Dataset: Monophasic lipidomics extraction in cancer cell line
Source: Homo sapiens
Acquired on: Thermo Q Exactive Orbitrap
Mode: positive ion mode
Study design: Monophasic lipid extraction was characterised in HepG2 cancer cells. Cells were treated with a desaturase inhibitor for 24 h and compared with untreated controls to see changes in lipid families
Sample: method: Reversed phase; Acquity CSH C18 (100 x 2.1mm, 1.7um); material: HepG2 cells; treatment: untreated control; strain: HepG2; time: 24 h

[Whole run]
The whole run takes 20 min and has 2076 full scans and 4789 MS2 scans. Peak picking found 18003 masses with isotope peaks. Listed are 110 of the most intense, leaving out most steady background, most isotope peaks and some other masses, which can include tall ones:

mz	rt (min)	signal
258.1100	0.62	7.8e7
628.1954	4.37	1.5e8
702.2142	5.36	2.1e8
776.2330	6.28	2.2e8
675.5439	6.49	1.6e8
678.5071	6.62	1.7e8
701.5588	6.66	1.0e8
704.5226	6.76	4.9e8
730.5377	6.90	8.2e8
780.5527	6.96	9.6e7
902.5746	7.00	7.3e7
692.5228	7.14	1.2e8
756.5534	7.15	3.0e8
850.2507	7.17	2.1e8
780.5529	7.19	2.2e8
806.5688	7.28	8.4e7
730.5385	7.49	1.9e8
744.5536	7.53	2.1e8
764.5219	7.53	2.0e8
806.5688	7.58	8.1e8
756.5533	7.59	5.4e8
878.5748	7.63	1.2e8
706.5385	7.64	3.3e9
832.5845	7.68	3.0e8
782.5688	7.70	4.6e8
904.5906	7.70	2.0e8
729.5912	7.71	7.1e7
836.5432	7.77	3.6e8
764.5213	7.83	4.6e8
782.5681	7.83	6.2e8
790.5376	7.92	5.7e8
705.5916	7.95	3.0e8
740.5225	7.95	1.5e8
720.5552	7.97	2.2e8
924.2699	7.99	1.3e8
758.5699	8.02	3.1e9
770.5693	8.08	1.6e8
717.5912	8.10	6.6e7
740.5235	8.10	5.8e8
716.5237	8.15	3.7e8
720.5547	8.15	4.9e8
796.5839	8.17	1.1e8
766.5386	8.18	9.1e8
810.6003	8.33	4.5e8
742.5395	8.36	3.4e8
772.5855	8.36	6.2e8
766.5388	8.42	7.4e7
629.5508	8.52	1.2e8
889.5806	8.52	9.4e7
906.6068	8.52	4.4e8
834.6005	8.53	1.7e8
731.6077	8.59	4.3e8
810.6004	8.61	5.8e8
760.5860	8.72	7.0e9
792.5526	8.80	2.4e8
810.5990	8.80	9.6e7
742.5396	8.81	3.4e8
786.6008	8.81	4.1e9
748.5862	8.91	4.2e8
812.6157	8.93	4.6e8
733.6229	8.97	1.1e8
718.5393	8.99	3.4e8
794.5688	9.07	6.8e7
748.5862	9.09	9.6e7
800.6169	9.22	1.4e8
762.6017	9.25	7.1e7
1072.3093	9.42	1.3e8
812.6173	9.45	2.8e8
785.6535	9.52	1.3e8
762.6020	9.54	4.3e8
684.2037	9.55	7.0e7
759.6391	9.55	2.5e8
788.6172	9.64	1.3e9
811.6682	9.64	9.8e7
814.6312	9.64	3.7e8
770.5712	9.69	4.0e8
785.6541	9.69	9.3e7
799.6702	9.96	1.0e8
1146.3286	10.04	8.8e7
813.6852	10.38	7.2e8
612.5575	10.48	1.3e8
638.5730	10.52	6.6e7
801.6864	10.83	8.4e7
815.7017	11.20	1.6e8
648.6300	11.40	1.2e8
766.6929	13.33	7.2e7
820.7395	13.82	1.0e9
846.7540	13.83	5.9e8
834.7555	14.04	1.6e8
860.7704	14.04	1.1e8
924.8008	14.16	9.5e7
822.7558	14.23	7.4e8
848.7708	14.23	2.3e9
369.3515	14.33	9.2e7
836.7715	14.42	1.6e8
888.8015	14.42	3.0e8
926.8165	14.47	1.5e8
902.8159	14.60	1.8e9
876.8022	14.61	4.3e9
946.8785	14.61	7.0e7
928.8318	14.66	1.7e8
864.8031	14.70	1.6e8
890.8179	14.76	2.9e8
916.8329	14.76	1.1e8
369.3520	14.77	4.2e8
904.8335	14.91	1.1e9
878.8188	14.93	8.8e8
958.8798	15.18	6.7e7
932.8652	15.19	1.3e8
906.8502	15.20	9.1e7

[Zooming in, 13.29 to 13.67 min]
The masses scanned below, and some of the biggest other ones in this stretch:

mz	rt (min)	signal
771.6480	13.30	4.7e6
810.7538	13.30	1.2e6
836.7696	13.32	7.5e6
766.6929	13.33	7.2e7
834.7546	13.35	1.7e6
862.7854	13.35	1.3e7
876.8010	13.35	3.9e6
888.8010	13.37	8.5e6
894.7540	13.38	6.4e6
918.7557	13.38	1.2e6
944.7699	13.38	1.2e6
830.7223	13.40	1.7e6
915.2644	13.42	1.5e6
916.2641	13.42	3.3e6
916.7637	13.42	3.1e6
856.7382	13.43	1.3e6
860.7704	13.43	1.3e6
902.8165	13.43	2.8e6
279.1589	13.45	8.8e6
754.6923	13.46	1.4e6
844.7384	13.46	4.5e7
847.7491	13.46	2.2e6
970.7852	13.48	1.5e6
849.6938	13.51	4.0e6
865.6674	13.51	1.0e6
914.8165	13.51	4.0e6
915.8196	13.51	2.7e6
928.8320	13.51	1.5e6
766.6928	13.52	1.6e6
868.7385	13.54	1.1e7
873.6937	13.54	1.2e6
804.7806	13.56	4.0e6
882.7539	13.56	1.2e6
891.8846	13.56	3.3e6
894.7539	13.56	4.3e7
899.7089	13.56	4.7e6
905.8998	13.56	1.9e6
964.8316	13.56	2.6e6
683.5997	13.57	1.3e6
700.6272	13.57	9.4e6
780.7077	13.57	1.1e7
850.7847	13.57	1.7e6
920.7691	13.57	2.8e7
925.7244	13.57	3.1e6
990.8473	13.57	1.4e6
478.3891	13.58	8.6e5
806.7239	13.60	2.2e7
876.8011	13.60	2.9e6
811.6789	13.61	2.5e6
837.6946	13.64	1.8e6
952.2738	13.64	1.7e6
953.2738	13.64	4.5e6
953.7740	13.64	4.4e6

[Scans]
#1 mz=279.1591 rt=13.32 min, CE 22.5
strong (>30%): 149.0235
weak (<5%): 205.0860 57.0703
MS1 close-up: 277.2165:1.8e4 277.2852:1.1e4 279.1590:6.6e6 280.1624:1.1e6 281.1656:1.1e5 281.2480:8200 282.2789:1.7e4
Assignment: Ion C16H23O4+, likely [M+H]+ of C16H22O4; structure open.
Assigned peaks: m/z 149.0235 C8H5O3+; m/z 205.0860 C12H13O3+
Chance of each structure for C16H22O4 [M+H]+: Dibutyl phthalate, CCCCOC(=O)c1ccccc1C(=O)OCCCC, p=44%; Diisobutyl phthalate, CC(C)COC(=O)c1ccccc1C(=O)OCC(C)C, p=8%; Butyl isobutyl phthalate, CCCCOC(=O)c1ccccc1C(=O)OCC(C)C, p=7%; Octyl hydrogen phthalate, CCCCCCCCOC(=O)c1ccccc1C(=O)O, p=5%; none of these, p=36%

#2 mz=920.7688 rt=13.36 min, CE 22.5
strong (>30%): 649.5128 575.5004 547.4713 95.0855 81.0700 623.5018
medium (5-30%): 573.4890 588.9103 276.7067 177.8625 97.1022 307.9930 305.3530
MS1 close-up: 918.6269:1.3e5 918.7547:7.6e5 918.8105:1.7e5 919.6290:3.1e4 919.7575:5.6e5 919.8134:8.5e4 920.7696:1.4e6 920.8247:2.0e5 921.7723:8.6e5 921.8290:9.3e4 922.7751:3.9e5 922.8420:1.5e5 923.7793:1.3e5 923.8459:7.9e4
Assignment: Composition C59H102NO6+; not identified further.
Assigned peaks: m/z 81.0700 C6H9+; m/z 95.0855 C7H11+; m/z 547.4713 C35H63O4+; m/z 573.4890 C37H65O4+; m/z 575.5004 C37H67O4+; m/z 623.5018 C41H67O4+

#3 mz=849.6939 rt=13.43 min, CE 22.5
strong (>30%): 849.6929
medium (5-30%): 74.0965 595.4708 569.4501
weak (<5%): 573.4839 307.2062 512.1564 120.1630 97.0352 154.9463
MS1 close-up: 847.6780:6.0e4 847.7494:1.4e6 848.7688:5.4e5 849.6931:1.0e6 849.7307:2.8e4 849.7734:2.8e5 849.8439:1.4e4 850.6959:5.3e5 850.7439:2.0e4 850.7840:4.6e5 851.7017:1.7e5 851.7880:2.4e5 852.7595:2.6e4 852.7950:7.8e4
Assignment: Ion formula probably C53H94NaO6+. This scan alone may not settle the call.

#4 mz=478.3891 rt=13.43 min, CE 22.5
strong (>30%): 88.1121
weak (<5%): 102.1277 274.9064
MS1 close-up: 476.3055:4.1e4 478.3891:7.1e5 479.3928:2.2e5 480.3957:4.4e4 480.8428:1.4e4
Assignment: Ion formula probably C29H52NO4+.
Assigned peaks: m/z 88.1121 C5H14N+

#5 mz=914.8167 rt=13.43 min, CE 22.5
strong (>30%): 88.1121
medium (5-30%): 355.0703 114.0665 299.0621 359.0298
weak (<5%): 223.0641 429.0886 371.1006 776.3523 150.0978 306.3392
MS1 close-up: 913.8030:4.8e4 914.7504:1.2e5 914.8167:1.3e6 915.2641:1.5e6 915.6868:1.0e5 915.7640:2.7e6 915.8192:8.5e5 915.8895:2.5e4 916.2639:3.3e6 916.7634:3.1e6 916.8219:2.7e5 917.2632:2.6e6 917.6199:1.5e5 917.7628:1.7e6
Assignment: Ion formula probably C58H108NO6+. The spectrum may be mixed.

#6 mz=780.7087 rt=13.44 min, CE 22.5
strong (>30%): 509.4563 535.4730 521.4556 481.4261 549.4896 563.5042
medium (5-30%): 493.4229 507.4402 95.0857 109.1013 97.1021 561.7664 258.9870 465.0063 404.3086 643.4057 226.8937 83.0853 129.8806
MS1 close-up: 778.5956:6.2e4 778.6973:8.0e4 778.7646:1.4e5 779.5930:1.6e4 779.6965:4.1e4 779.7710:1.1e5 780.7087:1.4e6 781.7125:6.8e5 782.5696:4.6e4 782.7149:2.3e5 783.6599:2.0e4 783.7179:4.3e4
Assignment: Lipid: TG 45:1 (C48H90O6, [M+NH4]+).
Assigned peaks: m/z 83.0853 C6H11+; m/z 95.0857 C7H11+; m/z 97.1021 C7H13+; m/z 109.1013 C8H13+; m/z 481.4261 C30H57O4+; m/z 493.4229 C31H57O4+; m/z 507.4402 C32H59O4+; m/z 509.4563 C32H61O4+; m/z 521.4556 C33H61O4+; m/z 535.4730 C34H63O4+; m/z 549.4896 C35H65O4+; m/z 563.5042 C36H67O4+

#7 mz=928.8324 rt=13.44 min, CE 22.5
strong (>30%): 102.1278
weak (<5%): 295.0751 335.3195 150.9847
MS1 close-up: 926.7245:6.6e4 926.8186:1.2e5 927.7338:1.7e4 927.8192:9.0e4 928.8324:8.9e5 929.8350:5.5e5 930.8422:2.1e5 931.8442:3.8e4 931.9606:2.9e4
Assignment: Ion formula probably C59H110NO6+.

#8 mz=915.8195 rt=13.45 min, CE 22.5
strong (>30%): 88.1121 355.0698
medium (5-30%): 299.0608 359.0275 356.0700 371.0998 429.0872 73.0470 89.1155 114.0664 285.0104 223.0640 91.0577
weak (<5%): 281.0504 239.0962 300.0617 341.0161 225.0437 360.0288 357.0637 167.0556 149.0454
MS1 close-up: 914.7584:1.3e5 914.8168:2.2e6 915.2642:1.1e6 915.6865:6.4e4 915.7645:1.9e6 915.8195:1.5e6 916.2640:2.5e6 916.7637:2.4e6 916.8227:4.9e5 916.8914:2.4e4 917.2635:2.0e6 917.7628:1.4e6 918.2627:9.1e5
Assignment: Ion formula probably C58H108NO6+. The selected precursor is its M+1 isotope peak. The spectrum may be mixed.

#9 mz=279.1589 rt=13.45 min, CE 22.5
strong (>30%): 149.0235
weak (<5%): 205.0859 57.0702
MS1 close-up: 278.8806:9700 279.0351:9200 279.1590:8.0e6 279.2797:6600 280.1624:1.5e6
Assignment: Ion C16H23O4+, likely [M+H]+ of C16H22O4; structure open.
Assigned peaks: m/z 149.0235 C8H5O3+
Chance of each structure for C16H22O4 [M+H]+: Dibutyl phthalate, CCCCOC(=O)c1ccccc1C(=O)OCCCC, p=44%; Diisobutyl phthalate, CC(C)COC(=O)c1ccccc1C(=O)OCC(C)C, p=9%; Butyl isobutyl phthalate, CCCCOC(=O)c1ccccc1C(=O)OCC(C)C, p=5%; Octyl hydrogen phthalate, CCCCCCCCOC(=O)c1ccccc1C(=O)O, p=5%; none of these, p=37%

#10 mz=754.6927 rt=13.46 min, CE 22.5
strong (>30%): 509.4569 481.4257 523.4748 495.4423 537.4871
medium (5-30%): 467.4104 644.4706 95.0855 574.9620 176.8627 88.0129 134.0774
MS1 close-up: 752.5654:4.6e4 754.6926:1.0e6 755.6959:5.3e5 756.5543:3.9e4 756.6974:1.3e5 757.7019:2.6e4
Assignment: Level 3: TG 43:0 | C46H88O6 | [M+NH4]+.
Assigned peaks: m/z 95.0855 C7H11+; m/z 467.4104 C29H55O4+; m/z 481.4257 C30H57O4+; m/z 495.4423 C31H59O4+; m/z 509.4569 C32H61O4+; m/z 523.4748 C33H63O4+; m/z 537.4871 C34H65O4+

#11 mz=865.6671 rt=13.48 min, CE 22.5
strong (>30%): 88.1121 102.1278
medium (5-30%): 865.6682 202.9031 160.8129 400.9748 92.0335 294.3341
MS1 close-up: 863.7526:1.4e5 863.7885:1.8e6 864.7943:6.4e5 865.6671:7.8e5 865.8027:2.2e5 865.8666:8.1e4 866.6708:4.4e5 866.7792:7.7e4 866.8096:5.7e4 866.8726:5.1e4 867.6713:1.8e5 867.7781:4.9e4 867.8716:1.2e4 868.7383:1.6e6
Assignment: Comes out with scan 3, and together they fit one molecule, C53H94O6, as [M+Na]+ there and [M+K]+ here. That would make the ion C53H94KO6+.

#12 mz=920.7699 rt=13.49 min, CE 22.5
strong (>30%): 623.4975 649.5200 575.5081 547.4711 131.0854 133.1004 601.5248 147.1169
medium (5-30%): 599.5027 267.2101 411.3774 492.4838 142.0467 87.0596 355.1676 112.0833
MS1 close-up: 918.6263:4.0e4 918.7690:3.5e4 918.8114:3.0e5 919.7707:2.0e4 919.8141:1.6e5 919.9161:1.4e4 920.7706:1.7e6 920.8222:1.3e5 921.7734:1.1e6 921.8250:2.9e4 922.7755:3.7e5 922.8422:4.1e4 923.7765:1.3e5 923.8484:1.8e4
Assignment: Composition C59H102NO6+; not identified further.
Assigned peaks: m/z 131.0854 C10H11+; m/z 133.1004 C10H13+; m/z 147.1169 C11H15+; m/z 267.2101 C20H27+; m/z 355.1676 C25H23O2+; m/z 547.4711 C35H63O4+; m/z 575.5081 C40H65NO+•; m/z 599.5027 C39H67O4+; m/z 649.5200 C43H69O4+

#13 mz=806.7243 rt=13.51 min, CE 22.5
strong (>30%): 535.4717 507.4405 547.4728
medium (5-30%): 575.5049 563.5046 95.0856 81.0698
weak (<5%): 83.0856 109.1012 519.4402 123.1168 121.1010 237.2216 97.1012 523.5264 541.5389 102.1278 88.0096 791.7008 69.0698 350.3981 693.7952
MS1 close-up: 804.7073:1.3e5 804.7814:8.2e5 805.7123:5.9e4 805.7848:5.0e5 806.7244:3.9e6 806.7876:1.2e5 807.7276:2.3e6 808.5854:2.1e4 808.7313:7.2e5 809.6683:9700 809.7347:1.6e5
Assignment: Lipid: TG 47:2 (C50H92O6, [M+NH4]+). Sum composition; the individual chains are not resolved.
Assigned peaks: m/z 81.0698 C6H9+; m/z 83.0856 C6H11+; m/z 95.0856 C7H11+; m/z 109.1012 C8H13+; m/z 507.4405 C32H59O4+; m/z 519.4402 C33H59O4+; m/z 535.4717 C34H63O4+; m/z 547.4728 C35H63O4+; m/z 563.5046 C36H67O4+; m/z 575.5049 C37H67O4+

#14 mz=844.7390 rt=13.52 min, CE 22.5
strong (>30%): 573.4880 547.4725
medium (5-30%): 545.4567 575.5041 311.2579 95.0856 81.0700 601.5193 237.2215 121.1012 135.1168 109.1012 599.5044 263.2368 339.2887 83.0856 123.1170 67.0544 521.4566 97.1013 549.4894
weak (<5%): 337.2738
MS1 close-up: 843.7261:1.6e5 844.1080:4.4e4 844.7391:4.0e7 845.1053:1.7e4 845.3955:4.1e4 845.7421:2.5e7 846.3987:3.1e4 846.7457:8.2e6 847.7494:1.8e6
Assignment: Appears at about the same time as scan 3, and the two masses fit one molecule, C53H94O6, as [M+Na]+ there and [M+NH4]+ here. Lipid: TG 50:4 (C53H94O6, [M+NH4]+). Sum composition; the individual chains are not resolved.
Assigned peaks: m/z 67.0544 C5H7+; m/z 81.0700 C6H9+; m/z 83.0856 C6H11+; m/z 95.0856 C7H11+; m/z 97.1013 C7H13+; m/z 109.1012 C8H13+; m/z 121.1012 C9H13+; m/z 123.1170 C9H15+; m/z 135.1168 C10H15+; m/z 237.2215 C16H29O+; m/z 263.2368 C18H31O+; m/z 311.2579 C19H35O3+; m/z 337.2738 C21H37O3+; m/z 339.2887 C21H39O3+; m/z 521.4566 C33H61O4+; m/z 545.4567 C35H61O4+; m/z 547.4725 C35H63O4+; m/z 549.4894 C35H65O4+; m/z 573.4880 C37H65O4+; m/z 575.5041 C37H67O4+; m/z 599.5044 C39H67O4+; m/z 601.5193 C39H69O4+

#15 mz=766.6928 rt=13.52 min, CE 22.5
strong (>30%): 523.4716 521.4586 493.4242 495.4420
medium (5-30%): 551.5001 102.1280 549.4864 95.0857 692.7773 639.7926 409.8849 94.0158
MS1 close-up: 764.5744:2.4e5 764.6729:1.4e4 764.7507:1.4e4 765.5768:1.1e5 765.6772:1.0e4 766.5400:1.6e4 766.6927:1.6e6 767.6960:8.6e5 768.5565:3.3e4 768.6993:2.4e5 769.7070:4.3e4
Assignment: Composition C47H92NO6+; not identified further.
Assigned peaks: m/z 95.0857 C7H11+; m/z 493.4242 C31H57O4+; m/z 495.4420 C31H59O4+; m/z 521.4586 C33H61O4+; m/z 523.4716 C33H63O4+; m/z 549.4864 C35H65O4+; m/z 551.5001 C35H67O4+

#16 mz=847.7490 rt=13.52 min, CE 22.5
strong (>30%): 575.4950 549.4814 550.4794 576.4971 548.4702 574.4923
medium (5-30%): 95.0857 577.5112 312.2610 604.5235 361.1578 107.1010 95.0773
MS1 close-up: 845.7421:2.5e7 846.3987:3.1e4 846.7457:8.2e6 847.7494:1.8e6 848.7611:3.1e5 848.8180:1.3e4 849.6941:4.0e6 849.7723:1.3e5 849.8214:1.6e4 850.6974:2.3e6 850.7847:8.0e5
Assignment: Composition C52H99N2O6+; not identified further. This ion alone may not settle the call.
Assigned peaks: m/z 95.0857 C7H11+; m/z 548.4702 C34H62NO4+; m/z 549.4814 C30H65N2O6+; m/z 576.4971 C36H66NO4+

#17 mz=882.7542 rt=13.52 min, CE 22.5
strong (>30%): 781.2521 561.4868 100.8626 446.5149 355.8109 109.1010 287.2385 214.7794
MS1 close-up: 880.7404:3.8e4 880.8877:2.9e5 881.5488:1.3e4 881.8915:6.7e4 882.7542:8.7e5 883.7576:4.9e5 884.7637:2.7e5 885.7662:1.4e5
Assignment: Ion formula probably C56H100NO6+. Some main peaks are unassigned, so the spectrum may be mixed.

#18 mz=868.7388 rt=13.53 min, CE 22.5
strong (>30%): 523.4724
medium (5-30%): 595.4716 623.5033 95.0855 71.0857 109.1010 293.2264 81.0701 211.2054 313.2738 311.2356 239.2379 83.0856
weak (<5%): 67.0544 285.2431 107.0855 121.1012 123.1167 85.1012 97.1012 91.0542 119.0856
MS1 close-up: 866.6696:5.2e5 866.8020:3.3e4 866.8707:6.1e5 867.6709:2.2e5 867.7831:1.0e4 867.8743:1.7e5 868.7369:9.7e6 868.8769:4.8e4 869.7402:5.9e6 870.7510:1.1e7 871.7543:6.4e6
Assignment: Level 3: TG 52:6 | C55H94O6 | [M+NH4]+.
Assigned peaks: m/z 67.0544 C5H7+; m/z 71.0857 C5H11+; m/z 81.0701 C6H9+; m/z 83.0856 C6H11+; m/z 95.0855 C7H11+; m/z 109.1010 C8H13+; m/z 211.2054 C14H27O+; m/z 239.2379 C16H31O+; m/z 285.2431 C17H33O3+; m/z 293.2264 C22H29+; m/z 311.2356 C22H31O+; m/z 313.2738 C19H37O3+; m/z 523.4724 C33H63O4+; m/z 595.4716 C39H63O4+; m/z 623.5033 C41H67O4+

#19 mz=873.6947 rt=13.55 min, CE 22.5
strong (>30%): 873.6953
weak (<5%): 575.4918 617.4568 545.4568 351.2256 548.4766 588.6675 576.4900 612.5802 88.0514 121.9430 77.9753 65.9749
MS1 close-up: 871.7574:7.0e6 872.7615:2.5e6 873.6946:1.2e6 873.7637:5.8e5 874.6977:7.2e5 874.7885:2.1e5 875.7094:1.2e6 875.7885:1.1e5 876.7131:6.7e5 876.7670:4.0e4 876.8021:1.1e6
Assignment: Appears at about the same time as scan 18, and the two masses fit one molecule, C55H94O6, as [M+NH4]+ there and [M+Na]+ here. The ion is then C55H94NaO6+.
Assigned peaks: m/z 617.4568 C39H62NaO4+; m/z 873.6953 precursor

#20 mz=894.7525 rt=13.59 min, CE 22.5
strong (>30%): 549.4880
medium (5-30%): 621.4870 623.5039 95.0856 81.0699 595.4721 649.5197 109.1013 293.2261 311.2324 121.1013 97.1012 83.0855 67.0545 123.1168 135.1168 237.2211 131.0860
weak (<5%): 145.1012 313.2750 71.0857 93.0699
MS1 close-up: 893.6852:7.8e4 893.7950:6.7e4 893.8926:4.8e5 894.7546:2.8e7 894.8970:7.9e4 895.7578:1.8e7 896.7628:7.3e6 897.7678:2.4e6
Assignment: Level 3: TG 54:7 | C57H96O6 | [M+NH4]+. Sum composition; the individual chains are not resolved.
Assigned peaks: m/z 67.0545 C5H7+; m/z 71.0857 C5H11+; m/z 81.0699 C6H9+; m/z 83.0855 C6H11+; m/z 93.0699 C7H9+; m/z 95.0856 C7H11+; m/z 97.1012 C7H13+; m/z 109.1013 C8H13+; m/z 121.1013 C9H13+; m/z 123.1168 C9H15+; m/z 131.0860 C10H11+; m/z 135.1168 C10H15+; m/z 145.1012 C11H13+; m/z 237.2211 C16H29O+; m/z 293.2261 C22H29+; m/z 313.2750 C19H37O3+; m/z 549.4880 C35H65O4+; m/z 595.4721 C39H63O4+; m/z 621.4870 C41H65O4+; m/z 623.5039 C41H67O4+; m/z 649.5197 C43H69O4+

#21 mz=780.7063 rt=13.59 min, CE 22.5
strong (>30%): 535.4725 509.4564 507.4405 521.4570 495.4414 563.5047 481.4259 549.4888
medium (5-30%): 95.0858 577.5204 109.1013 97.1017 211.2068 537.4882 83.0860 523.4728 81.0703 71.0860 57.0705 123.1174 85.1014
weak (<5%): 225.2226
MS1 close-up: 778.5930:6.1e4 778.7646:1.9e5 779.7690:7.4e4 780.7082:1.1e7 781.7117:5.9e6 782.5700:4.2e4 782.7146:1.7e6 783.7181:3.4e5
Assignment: Level 3: TG 45:1 | C48H90O6 | [M+NH4]+.
Assigned peaks: m/z 57.0705 C4H9+; m/z 71.0860 C5H11+; m/z 81.0703 C6H9+; m/z 83.0860 C6H11+; m/z 85.1014 C6H13+; m/z 95.0858 C7H11+; m/z 97.1017 C7H13+; m/z 109.1013 C8H13+; m/z 123.1174 C9H15+; m/z 211.2068 C14H27O+; m/z 481.4259 C30H57O4+; m/z 495.4414 C31H59O4+; m/z 507.4405 C32H59O4+; m/z 509.4564 C32H61O4+; m/z 521.4570 C33H61O4+; m/z 523.4728 C33H63O4+; m/z 535.4725 C34H63O4+; m/z 537.4882 C34H65O4+; m/z 549.4888 C35H65O4+; m/z 563.5047 C36H67O4+; m/z 577.5204 C37H69O4+

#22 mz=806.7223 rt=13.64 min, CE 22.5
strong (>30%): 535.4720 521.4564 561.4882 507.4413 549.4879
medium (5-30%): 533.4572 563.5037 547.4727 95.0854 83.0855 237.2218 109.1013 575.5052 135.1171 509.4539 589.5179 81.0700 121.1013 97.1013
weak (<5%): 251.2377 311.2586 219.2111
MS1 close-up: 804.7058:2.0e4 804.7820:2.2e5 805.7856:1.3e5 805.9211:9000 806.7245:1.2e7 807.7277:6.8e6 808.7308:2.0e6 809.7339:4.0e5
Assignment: triacylglycerol; TG 47:2; C50H92O6; [M+NH4]+.
Assigned peaks: m/z 81.0700 C6H9+; m/z 83.0855 C6H11+; m/z 95.0854 C7H11+; m/z 97.1013 C7H13+; m/z 109.1013 C8H13+; m/z 121.1013 C9H13+; m/z 135.1171 C10H15+; m/z 237.2218 C16H29O+; m/z 251.2377 C17H31O+; m/z 507.4413 C32H59O4+; m/z 509.4539 C32H61O4+; m/z 521.4564 C33H61O4+; m/z 533.4572 C34H61O4+; m/z 535.4720 C34H63O4+; m/z 547.4727 C35H63O4+; m/z 549.4879 C35H65O4+; m/z 561.4882 C36H65O4+; m/z 563.5037 C36H67O4+; m/z 575.5052 C37H67O4+; m/z 589.5179 C38H69O4+

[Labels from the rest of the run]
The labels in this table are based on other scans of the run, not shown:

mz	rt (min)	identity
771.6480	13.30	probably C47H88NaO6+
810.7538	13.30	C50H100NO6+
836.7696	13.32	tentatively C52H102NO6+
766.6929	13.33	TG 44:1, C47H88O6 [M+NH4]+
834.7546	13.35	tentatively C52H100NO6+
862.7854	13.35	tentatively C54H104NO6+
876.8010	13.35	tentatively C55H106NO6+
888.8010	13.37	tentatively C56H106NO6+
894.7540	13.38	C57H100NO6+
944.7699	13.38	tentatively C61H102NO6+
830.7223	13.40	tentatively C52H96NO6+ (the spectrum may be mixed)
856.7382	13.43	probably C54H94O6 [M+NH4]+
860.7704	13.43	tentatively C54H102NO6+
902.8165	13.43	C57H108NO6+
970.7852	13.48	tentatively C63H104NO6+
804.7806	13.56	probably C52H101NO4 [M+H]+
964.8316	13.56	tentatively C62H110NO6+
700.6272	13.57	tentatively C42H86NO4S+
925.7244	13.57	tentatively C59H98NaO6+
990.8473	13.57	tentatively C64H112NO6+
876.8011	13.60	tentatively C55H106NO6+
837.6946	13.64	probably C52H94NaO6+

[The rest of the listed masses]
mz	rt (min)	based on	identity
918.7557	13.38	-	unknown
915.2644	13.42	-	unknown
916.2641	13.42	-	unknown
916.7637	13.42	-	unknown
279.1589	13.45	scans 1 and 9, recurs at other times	probably C16H22O4 [M+H]+ (perhaps background, or a peak's tail)
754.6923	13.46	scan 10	TG 43:0, C46H88O6 [M+NH4]+
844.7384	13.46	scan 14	TG 50:4, C53H94O6 [M+NH4]+
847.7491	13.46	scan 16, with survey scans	probably an isotope peak of 844.7384, and not the ion that its scan alone suggests
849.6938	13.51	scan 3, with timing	probably [M+Na]+ of the molecule that gives 844.7384 (TG 50:4)
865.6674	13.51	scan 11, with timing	probably [M+K]+ of the molecule that gives 844.7384 (TG 50:4)
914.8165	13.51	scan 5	tentatively C58H108NO6+ (the spectrum may be mixed)
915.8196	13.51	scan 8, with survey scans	probably an isotope peak of 914.8165
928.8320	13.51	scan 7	tentatively C59H110NO6+
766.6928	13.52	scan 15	C47H92NO6+
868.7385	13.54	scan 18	TG 52:6, C55H94O6 [M+NH4]+
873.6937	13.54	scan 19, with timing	probably [M+Na]+ of the molecule that gives 868.7385 (TG 52:6)
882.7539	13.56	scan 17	tentatively C56H100NO6+ (the spectrum may be mixed)
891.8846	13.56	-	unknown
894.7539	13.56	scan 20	TG 54:7, C57H96O6 [M+NH4]+
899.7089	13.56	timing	probably [M+Na]+ of the molecule that gives 894.7539 (TG 54:7)
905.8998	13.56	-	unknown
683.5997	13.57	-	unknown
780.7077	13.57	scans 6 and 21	TG 45:1, C48H90O6 [M+NH4]+
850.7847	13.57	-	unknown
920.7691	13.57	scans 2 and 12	C59H102NO6+
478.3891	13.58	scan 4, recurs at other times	tentatively C29H52NO4+ (perhaps background, or a peak's tail)
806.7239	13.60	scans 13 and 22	TG 47:2, C50H92O6 [M+NH4]+
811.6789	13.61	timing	probably [M+Na]+ of the molecule that gives 806.7239 (TG 47:2)
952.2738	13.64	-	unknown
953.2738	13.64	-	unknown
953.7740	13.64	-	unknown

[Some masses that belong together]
- At 13.46 min, 3 masses probably come from one molecule, TG 50:4 (C53H94O6): 844.7384 [M+NH4]+, 849.6938 [M+Na]+ and 865.6674 [M+K]+.
- At 13.54 min, 2 masses probably come from one molecule, TG 52:6 (C55H94O6): 868.7385 [M+NH4]+ and 873.6937 [M+Na]+.
- At 13.56 min, 2 masses probably come from one molecule, TG 54:7 (C57H96O6): 894.7539 [M+NH4]+ and 899.7089 [M+Na]+.
- At 13.60 min, 2 masses probably come from one molecule, TG 47:2 (C50H92O6): 806.7239 [M+NH4]+ and 811.6789 [M+Na]+.